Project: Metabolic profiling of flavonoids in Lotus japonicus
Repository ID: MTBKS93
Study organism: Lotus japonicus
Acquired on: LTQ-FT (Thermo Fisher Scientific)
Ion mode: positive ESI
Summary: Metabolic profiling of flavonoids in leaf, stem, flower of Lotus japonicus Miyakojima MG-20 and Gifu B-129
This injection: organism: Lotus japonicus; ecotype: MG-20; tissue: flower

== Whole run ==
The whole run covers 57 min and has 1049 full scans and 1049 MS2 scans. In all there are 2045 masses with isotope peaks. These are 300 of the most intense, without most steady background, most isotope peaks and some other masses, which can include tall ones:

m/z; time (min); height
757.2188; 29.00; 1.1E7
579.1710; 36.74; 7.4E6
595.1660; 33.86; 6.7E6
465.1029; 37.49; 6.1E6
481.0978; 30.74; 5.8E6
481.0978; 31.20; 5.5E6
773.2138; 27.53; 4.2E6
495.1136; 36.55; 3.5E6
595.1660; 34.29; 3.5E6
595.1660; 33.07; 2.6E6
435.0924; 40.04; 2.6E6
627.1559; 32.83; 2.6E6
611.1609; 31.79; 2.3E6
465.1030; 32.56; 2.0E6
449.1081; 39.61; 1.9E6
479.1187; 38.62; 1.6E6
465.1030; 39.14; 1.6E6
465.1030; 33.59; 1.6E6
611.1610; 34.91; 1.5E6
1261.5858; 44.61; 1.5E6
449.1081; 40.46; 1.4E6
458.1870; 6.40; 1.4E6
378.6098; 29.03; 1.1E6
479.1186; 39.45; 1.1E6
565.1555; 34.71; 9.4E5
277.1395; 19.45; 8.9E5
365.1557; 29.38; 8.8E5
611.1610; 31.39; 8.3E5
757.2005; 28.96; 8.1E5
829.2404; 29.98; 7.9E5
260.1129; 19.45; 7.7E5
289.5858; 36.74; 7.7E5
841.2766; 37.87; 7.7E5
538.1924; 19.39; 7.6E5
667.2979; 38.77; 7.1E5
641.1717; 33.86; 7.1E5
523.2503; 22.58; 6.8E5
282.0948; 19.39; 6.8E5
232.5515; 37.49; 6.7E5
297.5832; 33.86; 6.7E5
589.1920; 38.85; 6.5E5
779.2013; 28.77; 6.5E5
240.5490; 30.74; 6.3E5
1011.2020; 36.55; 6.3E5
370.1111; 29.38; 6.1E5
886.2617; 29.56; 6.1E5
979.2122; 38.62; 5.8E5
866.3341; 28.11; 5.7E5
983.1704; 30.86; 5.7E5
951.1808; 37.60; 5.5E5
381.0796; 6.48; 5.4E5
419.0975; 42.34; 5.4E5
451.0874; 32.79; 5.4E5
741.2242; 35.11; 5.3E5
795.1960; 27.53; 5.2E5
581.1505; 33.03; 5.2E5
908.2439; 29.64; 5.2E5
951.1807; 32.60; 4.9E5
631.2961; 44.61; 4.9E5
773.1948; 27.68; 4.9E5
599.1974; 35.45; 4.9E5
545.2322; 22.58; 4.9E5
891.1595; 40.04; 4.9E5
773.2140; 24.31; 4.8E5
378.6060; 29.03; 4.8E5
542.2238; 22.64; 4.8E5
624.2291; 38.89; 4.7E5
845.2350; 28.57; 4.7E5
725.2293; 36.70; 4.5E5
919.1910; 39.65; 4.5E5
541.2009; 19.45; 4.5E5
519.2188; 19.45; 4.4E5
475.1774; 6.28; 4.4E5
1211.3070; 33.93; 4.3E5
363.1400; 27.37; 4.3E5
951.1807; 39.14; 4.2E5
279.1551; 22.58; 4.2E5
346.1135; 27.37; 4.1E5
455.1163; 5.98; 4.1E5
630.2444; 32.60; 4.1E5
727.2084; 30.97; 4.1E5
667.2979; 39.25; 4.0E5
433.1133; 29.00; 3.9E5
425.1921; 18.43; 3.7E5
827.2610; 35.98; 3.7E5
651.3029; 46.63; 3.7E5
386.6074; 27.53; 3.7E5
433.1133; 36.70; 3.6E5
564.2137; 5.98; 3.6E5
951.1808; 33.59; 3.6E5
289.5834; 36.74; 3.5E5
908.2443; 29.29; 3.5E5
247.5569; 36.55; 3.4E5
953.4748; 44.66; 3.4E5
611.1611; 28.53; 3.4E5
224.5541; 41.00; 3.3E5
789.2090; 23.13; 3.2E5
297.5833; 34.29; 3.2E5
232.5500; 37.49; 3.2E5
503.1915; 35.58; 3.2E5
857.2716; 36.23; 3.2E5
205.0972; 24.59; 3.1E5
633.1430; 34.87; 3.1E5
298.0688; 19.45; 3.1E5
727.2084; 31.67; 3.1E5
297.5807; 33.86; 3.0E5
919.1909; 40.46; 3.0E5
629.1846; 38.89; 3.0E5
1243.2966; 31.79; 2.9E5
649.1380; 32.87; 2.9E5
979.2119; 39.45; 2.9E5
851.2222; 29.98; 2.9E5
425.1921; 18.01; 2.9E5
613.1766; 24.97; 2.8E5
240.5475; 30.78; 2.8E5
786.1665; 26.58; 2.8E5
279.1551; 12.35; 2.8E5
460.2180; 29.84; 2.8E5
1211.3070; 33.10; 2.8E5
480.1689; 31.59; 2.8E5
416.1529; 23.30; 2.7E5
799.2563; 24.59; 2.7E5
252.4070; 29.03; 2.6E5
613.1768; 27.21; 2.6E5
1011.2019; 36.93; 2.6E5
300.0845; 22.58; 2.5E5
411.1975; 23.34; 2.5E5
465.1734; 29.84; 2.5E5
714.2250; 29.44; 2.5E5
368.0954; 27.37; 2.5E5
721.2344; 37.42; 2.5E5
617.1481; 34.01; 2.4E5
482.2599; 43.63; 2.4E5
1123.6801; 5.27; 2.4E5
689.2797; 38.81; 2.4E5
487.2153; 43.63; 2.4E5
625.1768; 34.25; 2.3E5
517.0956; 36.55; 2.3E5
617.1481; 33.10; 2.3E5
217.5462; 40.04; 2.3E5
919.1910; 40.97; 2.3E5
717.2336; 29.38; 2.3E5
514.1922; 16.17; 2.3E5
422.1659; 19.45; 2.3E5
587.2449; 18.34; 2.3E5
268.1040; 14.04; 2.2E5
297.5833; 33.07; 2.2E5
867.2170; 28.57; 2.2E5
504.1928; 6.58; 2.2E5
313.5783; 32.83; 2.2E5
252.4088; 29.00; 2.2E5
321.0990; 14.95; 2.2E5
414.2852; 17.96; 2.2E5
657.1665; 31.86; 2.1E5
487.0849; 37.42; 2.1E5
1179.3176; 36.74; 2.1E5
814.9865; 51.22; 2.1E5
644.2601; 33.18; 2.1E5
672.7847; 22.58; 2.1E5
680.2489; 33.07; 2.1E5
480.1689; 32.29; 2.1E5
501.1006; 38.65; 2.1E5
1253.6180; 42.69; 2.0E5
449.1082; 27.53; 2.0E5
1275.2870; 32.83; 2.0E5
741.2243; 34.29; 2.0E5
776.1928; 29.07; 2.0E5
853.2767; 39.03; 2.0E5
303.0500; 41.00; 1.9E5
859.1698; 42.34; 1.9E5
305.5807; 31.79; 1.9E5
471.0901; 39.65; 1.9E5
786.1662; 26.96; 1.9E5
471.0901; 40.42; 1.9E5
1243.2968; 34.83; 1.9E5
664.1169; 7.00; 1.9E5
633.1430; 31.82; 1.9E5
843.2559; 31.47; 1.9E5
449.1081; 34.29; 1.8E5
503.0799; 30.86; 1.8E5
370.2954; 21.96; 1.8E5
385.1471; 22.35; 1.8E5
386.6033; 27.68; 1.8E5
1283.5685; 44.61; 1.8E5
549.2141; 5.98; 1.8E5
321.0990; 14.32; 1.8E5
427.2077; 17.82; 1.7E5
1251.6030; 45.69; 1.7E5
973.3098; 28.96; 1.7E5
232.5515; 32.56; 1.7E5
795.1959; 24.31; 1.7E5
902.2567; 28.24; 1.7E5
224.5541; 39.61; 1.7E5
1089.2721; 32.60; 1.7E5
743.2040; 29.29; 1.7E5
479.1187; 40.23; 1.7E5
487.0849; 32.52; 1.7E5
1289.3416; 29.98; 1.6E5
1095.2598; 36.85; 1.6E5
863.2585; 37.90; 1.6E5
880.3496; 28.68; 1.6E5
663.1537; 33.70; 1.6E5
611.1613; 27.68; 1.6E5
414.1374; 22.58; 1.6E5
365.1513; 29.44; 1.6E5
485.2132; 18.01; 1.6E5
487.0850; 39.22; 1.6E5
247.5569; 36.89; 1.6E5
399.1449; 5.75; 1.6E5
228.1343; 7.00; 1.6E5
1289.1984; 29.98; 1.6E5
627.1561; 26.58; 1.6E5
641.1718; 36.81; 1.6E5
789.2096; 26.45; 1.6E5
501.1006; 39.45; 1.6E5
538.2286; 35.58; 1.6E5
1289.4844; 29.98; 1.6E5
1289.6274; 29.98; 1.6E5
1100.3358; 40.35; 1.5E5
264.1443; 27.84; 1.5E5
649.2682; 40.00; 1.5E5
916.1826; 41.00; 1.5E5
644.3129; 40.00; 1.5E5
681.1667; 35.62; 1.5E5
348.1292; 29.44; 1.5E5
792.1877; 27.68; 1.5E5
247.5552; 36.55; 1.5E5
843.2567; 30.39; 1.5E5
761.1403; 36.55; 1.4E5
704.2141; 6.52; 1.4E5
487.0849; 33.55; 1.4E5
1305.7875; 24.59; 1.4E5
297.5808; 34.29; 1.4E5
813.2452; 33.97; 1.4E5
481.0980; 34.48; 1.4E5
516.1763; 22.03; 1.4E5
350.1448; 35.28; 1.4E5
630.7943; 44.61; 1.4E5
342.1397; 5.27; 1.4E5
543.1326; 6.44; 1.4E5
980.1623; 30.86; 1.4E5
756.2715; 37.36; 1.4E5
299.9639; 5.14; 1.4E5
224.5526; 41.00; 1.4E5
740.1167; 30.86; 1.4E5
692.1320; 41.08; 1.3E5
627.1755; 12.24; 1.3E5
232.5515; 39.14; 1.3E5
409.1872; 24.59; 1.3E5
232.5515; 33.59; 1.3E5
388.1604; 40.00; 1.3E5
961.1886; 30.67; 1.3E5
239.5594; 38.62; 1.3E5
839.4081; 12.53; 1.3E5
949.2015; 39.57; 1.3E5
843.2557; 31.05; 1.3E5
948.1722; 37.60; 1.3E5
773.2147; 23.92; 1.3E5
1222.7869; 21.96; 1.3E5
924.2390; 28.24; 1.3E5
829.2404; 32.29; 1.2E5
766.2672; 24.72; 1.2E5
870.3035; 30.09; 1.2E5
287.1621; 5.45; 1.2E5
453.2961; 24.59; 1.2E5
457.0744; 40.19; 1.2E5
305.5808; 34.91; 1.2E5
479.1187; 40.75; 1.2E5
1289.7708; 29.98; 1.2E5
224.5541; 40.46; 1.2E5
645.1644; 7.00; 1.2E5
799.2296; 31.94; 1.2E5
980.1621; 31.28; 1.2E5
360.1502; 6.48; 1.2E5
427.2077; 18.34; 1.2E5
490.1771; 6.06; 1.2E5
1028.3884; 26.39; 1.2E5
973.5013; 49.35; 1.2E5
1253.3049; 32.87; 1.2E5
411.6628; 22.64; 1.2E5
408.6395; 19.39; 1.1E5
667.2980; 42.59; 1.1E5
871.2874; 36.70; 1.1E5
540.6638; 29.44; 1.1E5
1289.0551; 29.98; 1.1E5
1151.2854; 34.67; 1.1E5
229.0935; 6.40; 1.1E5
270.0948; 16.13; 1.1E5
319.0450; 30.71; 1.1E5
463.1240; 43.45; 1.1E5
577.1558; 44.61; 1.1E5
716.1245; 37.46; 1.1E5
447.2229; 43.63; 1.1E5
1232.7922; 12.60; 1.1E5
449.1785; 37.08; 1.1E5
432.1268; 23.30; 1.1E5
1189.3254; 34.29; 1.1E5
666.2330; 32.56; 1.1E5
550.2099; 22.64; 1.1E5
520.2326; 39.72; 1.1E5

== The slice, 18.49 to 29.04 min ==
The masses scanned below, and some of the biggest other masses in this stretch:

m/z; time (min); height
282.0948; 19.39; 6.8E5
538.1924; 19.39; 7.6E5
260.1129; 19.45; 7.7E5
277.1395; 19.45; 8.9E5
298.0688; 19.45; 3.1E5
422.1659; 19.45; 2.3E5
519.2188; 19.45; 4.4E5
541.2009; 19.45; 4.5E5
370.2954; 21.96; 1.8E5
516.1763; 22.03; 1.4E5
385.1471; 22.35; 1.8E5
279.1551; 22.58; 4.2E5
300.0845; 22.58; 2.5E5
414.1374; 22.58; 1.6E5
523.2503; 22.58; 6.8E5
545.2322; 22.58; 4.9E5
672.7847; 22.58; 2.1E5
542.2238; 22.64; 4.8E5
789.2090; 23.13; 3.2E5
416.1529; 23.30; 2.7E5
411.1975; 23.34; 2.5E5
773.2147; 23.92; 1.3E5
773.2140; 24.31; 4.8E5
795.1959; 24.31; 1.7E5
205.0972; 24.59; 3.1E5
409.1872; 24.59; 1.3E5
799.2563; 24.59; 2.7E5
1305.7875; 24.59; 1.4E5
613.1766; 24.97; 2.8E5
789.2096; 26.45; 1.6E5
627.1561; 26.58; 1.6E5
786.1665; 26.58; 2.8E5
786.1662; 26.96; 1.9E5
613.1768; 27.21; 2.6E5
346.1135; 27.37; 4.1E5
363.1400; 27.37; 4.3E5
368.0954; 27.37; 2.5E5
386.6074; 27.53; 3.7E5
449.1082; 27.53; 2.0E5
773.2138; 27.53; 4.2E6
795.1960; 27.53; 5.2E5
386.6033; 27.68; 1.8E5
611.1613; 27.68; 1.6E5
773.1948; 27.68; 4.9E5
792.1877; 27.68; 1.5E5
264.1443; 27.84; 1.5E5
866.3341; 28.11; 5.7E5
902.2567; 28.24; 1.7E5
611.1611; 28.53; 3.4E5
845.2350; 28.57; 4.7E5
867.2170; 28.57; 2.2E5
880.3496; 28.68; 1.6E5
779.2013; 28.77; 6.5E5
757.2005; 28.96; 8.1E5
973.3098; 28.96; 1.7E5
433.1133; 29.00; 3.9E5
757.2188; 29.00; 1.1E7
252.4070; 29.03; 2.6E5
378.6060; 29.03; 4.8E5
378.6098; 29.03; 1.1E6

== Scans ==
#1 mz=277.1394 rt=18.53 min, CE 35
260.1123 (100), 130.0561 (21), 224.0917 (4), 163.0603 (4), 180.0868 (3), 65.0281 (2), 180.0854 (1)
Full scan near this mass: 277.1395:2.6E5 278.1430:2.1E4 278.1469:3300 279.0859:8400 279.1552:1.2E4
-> Ion formula C11H21N2O6+; adduct and structure open.

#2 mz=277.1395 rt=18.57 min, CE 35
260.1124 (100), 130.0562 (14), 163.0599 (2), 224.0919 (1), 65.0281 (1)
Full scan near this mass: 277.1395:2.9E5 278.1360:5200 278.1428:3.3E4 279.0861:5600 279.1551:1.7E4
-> Ion formula C11H21N2O6+; adduct and structure open.

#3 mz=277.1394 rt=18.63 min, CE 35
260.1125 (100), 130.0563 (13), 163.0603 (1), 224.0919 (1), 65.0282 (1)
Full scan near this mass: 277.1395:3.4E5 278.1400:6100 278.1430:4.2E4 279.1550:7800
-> Ion formula C11H21N2O6+; adduct and structure open.

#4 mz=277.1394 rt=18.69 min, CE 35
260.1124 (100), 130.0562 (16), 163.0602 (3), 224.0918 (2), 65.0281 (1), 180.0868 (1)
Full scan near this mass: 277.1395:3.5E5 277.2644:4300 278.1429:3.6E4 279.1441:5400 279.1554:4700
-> Ion formula C11H21N2O6+; adduct and structure open.

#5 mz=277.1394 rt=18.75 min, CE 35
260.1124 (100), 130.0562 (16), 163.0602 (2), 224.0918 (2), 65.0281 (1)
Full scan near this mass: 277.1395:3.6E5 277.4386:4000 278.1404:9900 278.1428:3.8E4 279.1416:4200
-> Ion formula C11H21N2O6+; adduct and structure open.

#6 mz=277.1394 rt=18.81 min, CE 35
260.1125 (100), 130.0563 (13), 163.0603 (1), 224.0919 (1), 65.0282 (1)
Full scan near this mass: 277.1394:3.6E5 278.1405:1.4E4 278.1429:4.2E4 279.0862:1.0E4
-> Ion formula C11H21N2O6+; adduct and structure open.

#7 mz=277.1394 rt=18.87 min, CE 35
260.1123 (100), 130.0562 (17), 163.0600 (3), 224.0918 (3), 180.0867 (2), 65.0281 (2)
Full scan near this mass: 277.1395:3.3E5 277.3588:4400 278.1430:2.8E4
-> Ion formula C11H21N2O6+; adduct and structure open.

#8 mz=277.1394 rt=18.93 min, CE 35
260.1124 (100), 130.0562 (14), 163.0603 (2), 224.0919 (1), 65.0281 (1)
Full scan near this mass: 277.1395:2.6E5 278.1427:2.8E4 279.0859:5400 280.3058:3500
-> Ion formula C11H21N2O6+; adduct and structure open.

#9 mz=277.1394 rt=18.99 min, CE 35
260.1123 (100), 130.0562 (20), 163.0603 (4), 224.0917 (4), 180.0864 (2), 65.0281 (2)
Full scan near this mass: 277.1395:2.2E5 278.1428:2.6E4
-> Ion formula C11H21N2O6+; adduct and structure open.

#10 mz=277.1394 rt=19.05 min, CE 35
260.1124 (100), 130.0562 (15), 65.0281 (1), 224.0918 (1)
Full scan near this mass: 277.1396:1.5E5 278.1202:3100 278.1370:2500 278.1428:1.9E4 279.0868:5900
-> Ion formula C11H21N2O6+; adduct and structure open.

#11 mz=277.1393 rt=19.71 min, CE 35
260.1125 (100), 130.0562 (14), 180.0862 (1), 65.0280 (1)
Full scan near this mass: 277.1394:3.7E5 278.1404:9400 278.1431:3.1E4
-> Ion formula C11H21N2O6+; adduct and structure open.

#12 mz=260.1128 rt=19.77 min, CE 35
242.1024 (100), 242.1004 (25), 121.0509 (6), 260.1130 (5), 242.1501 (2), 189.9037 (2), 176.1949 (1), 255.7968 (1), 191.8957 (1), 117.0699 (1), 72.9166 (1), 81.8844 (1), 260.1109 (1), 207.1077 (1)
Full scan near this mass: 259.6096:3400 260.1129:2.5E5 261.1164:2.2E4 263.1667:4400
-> This mass peaks at the same time as that of scan 1, and the two masses fit one molecule, C11H17NO6, as [M+NH4]+ there and [M+H]+ here. That would make the ion C11H18NO6+.

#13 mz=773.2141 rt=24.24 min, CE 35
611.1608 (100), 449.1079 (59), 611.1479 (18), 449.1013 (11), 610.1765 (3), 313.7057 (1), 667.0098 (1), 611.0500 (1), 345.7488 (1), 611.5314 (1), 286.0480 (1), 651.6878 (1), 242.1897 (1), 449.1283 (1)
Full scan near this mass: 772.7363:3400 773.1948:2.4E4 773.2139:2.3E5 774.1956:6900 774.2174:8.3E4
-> Ion formula C33H41O21+; adduct and structure open.

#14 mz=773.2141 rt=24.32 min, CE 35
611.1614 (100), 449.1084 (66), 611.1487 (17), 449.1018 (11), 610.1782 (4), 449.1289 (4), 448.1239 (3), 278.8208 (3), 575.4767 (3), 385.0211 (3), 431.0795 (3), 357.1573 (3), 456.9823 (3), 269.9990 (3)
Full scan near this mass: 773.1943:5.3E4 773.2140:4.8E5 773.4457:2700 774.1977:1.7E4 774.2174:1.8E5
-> Ion formula C33H41O21+; adduct and structure open.

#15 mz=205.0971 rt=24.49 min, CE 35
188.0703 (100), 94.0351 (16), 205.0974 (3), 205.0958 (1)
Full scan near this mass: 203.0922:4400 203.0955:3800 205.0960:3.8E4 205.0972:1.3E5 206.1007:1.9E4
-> Ion formula C11H13N2O2+; adduct and structure open.

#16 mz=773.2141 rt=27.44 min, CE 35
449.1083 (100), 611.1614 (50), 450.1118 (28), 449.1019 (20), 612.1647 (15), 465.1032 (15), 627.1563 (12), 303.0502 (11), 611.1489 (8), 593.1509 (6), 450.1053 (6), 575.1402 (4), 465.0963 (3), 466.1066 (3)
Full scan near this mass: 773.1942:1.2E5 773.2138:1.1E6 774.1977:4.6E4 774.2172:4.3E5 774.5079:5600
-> Ion formula C33H41O21+; adduct and structure open.

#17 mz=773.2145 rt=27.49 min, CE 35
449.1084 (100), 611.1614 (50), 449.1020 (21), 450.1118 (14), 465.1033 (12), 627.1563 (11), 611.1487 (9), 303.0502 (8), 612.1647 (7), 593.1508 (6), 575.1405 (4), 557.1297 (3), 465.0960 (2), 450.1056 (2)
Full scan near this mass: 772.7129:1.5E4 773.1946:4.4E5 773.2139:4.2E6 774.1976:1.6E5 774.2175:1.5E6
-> Ion formula C33H41O21+; adduct and structure open.

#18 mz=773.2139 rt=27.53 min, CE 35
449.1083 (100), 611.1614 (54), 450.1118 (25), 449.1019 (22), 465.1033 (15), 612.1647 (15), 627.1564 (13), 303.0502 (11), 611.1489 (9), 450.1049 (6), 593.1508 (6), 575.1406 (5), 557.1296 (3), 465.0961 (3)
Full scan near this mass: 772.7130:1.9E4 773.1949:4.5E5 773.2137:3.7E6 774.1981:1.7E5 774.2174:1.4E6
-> Ion formula C33H41O21+; adduct and structure open.

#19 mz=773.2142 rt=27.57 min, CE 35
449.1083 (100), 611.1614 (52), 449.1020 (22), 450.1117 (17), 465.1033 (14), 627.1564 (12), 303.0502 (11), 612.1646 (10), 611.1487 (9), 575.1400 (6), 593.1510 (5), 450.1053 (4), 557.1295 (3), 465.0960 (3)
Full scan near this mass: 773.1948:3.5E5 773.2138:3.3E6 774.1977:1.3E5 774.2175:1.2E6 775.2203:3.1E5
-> Ion formula C33H41O21+; adduct and structure open.

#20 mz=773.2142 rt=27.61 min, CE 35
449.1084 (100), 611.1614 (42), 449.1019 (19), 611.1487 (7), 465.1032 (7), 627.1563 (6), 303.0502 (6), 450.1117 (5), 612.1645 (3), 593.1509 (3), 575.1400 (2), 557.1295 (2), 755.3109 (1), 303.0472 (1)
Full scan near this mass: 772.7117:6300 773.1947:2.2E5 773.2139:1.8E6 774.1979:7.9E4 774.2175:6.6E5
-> Ion formula C33H41O21+; adduct and structure open.

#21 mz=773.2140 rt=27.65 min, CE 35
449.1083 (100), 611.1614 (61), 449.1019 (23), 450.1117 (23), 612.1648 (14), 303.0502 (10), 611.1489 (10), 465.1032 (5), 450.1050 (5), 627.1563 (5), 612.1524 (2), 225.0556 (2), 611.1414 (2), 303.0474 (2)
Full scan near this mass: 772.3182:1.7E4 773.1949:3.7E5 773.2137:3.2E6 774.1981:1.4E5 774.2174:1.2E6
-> Ion formula C33H41O21+; adduct and structure open.

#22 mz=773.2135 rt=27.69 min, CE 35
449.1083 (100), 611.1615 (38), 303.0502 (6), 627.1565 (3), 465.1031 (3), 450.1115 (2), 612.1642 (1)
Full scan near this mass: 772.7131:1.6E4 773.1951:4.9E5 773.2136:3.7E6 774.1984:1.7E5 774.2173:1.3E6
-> Ion formula C33H41O21+; adduct and structure open.

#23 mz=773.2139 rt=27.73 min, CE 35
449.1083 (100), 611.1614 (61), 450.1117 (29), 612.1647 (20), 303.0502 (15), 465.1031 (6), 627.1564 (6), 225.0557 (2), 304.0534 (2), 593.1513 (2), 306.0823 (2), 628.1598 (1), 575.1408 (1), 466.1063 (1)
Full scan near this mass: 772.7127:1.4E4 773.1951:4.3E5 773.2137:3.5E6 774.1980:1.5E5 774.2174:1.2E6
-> Ion formula C33H41O21+; adduct and structure open.

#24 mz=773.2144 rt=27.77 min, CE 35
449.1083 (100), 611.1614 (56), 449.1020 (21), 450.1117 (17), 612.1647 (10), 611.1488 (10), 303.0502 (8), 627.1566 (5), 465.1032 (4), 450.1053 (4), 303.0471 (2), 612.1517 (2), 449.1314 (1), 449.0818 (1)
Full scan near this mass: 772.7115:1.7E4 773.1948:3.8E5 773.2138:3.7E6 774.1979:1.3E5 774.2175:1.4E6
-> Ion formula C33H41O21+; adduct and structure open.

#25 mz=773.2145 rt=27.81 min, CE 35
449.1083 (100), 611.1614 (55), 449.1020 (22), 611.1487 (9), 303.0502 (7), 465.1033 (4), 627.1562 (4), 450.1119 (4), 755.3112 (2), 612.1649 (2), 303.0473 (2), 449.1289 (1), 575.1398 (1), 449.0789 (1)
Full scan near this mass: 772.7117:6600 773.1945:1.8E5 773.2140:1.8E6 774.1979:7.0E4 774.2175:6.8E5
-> Ion formula C33H41O21+; adduct and structure open.

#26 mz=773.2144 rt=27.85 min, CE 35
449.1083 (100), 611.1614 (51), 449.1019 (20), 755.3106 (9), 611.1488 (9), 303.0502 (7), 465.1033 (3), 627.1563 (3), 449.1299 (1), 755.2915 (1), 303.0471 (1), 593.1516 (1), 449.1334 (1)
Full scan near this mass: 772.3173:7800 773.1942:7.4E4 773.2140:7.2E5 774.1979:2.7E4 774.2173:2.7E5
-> Ion formula C33H41O21+; adduct and structure open.

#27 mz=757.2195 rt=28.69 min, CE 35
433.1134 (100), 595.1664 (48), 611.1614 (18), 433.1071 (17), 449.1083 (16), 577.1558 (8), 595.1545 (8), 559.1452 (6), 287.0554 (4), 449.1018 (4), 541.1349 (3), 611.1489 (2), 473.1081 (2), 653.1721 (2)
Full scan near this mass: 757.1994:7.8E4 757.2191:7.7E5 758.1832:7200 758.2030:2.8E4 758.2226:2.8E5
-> Ion formula C33H41O20+; adduct and structure open.

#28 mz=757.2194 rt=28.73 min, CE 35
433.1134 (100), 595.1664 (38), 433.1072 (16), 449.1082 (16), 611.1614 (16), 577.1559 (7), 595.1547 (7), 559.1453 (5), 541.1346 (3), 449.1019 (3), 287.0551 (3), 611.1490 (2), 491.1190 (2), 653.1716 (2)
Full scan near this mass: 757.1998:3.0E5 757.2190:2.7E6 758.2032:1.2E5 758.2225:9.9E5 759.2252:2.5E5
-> Ion formula C33H41O20+; adduct and structure open.

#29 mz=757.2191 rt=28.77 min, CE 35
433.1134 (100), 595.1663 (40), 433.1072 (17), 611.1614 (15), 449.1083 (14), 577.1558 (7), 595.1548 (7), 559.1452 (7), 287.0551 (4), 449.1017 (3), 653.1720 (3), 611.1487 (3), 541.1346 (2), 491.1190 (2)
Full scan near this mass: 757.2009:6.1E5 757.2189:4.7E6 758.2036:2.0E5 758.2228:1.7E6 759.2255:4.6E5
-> Ion formula C33H41O20+; adduct and structure open.

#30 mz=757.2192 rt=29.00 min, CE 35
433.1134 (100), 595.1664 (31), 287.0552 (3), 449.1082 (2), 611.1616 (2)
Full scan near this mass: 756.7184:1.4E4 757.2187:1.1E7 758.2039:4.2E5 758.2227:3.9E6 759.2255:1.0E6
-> Ion formula C33H41O20+; adduct and structure open.

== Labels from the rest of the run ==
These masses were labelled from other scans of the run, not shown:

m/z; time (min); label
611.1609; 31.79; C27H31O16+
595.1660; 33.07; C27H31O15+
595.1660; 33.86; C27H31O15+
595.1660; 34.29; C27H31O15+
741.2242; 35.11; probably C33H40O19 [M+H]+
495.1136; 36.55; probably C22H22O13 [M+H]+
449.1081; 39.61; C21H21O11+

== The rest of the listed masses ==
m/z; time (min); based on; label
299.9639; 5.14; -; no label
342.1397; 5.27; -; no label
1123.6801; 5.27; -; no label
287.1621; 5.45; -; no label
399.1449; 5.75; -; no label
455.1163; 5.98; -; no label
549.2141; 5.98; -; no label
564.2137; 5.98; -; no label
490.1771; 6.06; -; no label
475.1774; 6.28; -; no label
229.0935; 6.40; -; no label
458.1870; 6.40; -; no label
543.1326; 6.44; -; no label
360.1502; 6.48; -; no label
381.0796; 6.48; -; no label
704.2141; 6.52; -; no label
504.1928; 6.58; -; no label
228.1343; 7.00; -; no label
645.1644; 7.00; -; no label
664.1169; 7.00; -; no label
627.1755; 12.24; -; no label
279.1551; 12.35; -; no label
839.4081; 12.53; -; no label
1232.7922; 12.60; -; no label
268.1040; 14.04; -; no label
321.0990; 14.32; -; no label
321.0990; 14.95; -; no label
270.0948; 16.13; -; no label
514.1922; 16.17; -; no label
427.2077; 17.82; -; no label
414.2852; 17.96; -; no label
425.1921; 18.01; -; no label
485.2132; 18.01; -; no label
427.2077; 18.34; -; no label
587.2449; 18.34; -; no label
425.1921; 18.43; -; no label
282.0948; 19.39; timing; probably [M+Na]+ of the molecule that gives 277.1395 (C11H17NO6)
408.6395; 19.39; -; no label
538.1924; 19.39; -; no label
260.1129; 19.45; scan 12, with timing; probably [M+H]+ of the molecule that gives 277.1395 (C11H17NO6)
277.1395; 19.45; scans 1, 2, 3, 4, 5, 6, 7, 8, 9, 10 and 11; C11H21N2O6+, which with 260.1129, 282.0948, 298.0688, 519.2188 and 541.2009 fits [M+NH4]+ of C11H17NO6
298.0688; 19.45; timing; probably [M+K]+ of the molecule that gives 277.1395 (C11H17NO6)
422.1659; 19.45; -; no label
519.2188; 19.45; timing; probably [2M+H]+ of the molecule that gives 277.1395 (C11H17NO6)
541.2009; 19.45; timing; probably [2M+Na]+ of the molecule that gives 277.1395 (C11H17NO6)
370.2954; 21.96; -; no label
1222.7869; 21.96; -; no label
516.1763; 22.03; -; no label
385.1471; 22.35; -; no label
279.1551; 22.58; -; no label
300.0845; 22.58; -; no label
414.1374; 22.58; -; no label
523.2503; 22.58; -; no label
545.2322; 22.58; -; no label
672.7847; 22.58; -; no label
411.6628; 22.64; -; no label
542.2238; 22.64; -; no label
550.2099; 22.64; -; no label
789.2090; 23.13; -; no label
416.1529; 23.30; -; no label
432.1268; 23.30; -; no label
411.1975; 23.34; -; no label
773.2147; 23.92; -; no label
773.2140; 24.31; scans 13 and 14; C33H41O21+
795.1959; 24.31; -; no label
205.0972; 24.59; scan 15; C11H13N2O2+
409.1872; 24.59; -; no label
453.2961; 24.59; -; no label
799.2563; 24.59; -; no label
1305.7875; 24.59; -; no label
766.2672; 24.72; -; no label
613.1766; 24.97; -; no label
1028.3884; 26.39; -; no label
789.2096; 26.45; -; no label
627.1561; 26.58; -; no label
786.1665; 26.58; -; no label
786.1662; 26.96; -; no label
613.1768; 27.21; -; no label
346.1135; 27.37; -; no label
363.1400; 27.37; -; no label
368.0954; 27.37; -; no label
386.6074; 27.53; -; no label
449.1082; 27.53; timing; probably an in-source fragment of the molecule that gives 773.2138 (C33H41O21+)
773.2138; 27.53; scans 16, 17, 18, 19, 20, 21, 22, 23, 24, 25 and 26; C33H41O21+
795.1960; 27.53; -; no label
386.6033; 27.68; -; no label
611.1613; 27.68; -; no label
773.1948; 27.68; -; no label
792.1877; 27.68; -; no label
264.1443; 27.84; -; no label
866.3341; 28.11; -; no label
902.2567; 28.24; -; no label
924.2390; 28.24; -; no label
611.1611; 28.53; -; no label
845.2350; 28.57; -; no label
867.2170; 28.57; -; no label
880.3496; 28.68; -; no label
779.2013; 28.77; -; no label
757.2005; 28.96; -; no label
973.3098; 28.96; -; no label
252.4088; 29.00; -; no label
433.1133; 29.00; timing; probably an in-source fragment of the molecule that gives 757.2188 (C33H41O20+)
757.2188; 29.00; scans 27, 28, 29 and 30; C33H41O20+
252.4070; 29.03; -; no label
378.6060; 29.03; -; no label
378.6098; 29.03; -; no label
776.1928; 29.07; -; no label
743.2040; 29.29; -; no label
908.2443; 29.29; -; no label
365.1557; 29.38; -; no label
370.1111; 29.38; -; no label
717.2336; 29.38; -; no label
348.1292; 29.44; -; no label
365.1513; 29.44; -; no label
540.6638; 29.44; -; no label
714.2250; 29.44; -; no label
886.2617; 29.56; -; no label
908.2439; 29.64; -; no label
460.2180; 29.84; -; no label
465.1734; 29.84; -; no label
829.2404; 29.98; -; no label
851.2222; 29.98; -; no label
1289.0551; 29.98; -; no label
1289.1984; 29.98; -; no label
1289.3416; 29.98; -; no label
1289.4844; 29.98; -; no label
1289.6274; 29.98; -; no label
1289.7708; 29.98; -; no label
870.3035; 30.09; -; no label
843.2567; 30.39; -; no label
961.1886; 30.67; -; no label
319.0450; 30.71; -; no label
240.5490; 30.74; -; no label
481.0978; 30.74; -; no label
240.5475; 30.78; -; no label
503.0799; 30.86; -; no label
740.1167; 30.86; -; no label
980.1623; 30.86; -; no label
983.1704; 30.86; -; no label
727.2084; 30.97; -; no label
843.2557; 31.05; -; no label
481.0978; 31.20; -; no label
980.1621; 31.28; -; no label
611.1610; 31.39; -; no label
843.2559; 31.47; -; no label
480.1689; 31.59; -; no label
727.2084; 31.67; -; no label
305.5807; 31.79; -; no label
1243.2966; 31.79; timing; probably [2M+Na]+ of the molecule that gives 611.1609 (C27H30O16)
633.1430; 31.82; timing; probably [M+Na]+ of the molecule that gives 611.1609 (C27H30O16)
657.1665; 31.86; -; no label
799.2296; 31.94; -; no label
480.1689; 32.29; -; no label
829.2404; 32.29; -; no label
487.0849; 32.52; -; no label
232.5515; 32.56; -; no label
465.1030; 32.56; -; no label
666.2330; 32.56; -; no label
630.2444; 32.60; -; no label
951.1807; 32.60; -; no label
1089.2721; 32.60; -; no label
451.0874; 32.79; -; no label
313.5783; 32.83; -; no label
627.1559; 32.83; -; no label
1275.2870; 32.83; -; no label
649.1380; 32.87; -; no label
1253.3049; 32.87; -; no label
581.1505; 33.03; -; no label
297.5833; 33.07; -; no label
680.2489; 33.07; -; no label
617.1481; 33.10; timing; probably [M+Na]+ of the molecule that gives 595.1660 (C27H30O15)
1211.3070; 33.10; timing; probably [2M+Na]+ of the molecule that gives 595.1660 (C27H30O15)
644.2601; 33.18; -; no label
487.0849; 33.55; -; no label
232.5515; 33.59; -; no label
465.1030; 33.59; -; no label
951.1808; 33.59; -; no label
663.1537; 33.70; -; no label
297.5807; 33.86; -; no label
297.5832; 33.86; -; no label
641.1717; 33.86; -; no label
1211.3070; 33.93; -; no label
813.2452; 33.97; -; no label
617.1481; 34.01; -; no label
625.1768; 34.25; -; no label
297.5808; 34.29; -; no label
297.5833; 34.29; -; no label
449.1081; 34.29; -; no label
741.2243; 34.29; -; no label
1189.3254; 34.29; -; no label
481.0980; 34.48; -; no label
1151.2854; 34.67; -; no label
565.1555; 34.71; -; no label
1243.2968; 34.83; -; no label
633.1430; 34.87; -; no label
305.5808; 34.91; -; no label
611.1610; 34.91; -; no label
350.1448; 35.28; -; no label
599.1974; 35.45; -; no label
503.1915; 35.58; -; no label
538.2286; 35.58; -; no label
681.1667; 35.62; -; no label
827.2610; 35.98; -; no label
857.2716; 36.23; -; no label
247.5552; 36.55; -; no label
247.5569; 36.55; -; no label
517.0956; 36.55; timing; probably [M+Na]+ of the molecule that gives 495.1136 (C22H22O13)
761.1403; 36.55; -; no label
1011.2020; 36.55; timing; probably [2M+Na]+ of the molecule that gives 495.1136 (C22H22O13)
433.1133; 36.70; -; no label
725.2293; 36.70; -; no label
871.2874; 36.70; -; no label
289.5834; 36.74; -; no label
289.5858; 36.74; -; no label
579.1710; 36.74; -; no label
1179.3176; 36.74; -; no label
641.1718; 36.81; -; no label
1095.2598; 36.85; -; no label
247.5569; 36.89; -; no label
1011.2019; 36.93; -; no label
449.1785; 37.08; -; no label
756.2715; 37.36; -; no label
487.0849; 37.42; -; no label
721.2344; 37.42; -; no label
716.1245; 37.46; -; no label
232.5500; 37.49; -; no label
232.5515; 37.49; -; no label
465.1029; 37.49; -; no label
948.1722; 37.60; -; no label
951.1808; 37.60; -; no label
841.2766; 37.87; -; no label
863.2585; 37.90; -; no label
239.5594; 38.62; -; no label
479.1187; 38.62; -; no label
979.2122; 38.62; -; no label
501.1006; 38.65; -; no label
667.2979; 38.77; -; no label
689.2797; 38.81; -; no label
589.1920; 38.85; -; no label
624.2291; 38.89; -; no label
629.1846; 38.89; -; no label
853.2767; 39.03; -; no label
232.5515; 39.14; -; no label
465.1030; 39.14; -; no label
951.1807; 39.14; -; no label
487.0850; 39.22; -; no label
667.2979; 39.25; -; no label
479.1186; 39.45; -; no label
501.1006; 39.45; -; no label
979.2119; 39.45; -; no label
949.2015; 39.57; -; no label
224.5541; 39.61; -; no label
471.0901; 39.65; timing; probably [M+Na]+ of the molecule that gives 449.1081 (C21H20O11)
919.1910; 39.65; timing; probably [2M+Na]+ of the molecule that gives 449.1081 (C21H20O11)
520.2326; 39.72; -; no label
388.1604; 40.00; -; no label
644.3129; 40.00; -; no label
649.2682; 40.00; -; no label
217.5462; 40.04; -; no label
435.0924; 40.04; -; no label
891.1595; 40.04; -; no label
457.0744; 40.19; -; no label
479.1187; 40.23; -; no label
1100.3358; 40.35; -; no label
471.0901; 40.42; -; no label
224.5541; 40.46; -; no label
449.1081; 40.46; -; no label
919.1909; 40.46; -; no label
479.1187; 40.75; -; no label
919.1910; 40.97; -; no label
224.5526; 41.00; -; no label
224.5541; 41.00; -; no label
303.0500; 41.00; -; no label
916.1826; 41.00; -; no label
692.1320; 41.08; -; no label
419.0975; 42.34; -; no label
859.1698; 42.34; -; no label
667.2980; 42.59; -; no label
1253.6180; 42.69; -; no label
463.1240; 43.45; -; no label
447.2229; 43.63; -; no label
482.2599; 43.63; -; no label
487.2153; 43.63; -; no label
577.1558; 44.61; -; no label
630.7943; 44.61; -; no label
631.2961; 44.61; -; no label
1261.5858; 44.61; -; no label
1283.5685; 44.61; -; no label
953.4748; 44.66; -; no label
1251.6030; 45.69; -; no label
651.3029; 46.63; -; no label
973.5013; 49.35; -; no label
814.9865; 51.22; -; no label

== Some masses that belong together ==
- At 19.45 min, 6 masses probably come from one molecule, C11H17NO6: 277.1395 [M+NH4]+, 260.1129 [M+H]+, 282.0948 [M+Na]+, 298.0688 [M+K]+, 519.2188 [2M+H]+ and 541.2009 [2M+Na]+.
- At 31.79 min, 3 masses probably come from one molecule, C27H30O16: 611.1609 [M+H]+, 633.1430 [M+Na]+ and 1243.2966 [2M+Na]+.
- At 33.07 min, 3 masses probably come from one molecule, C27H30O15: 595.1660 [M+H]+, 617.1481 [M+Na]+ and 1211.3070 [2M+Na]+.
- At 36.55 min, 3 masses probably come from one molecule, C22H22O13: 495.1136 [M+H]+, 517.0956 [M+Na]+ and 1011.2020 [2M+Na]+.
- At 39.61 min, 3 masses probably come from one molecule, C21H20O11: 449.1081 [M+H]+, 471.0901 [M+Na]+ and 919.1910 [2M+Na]+.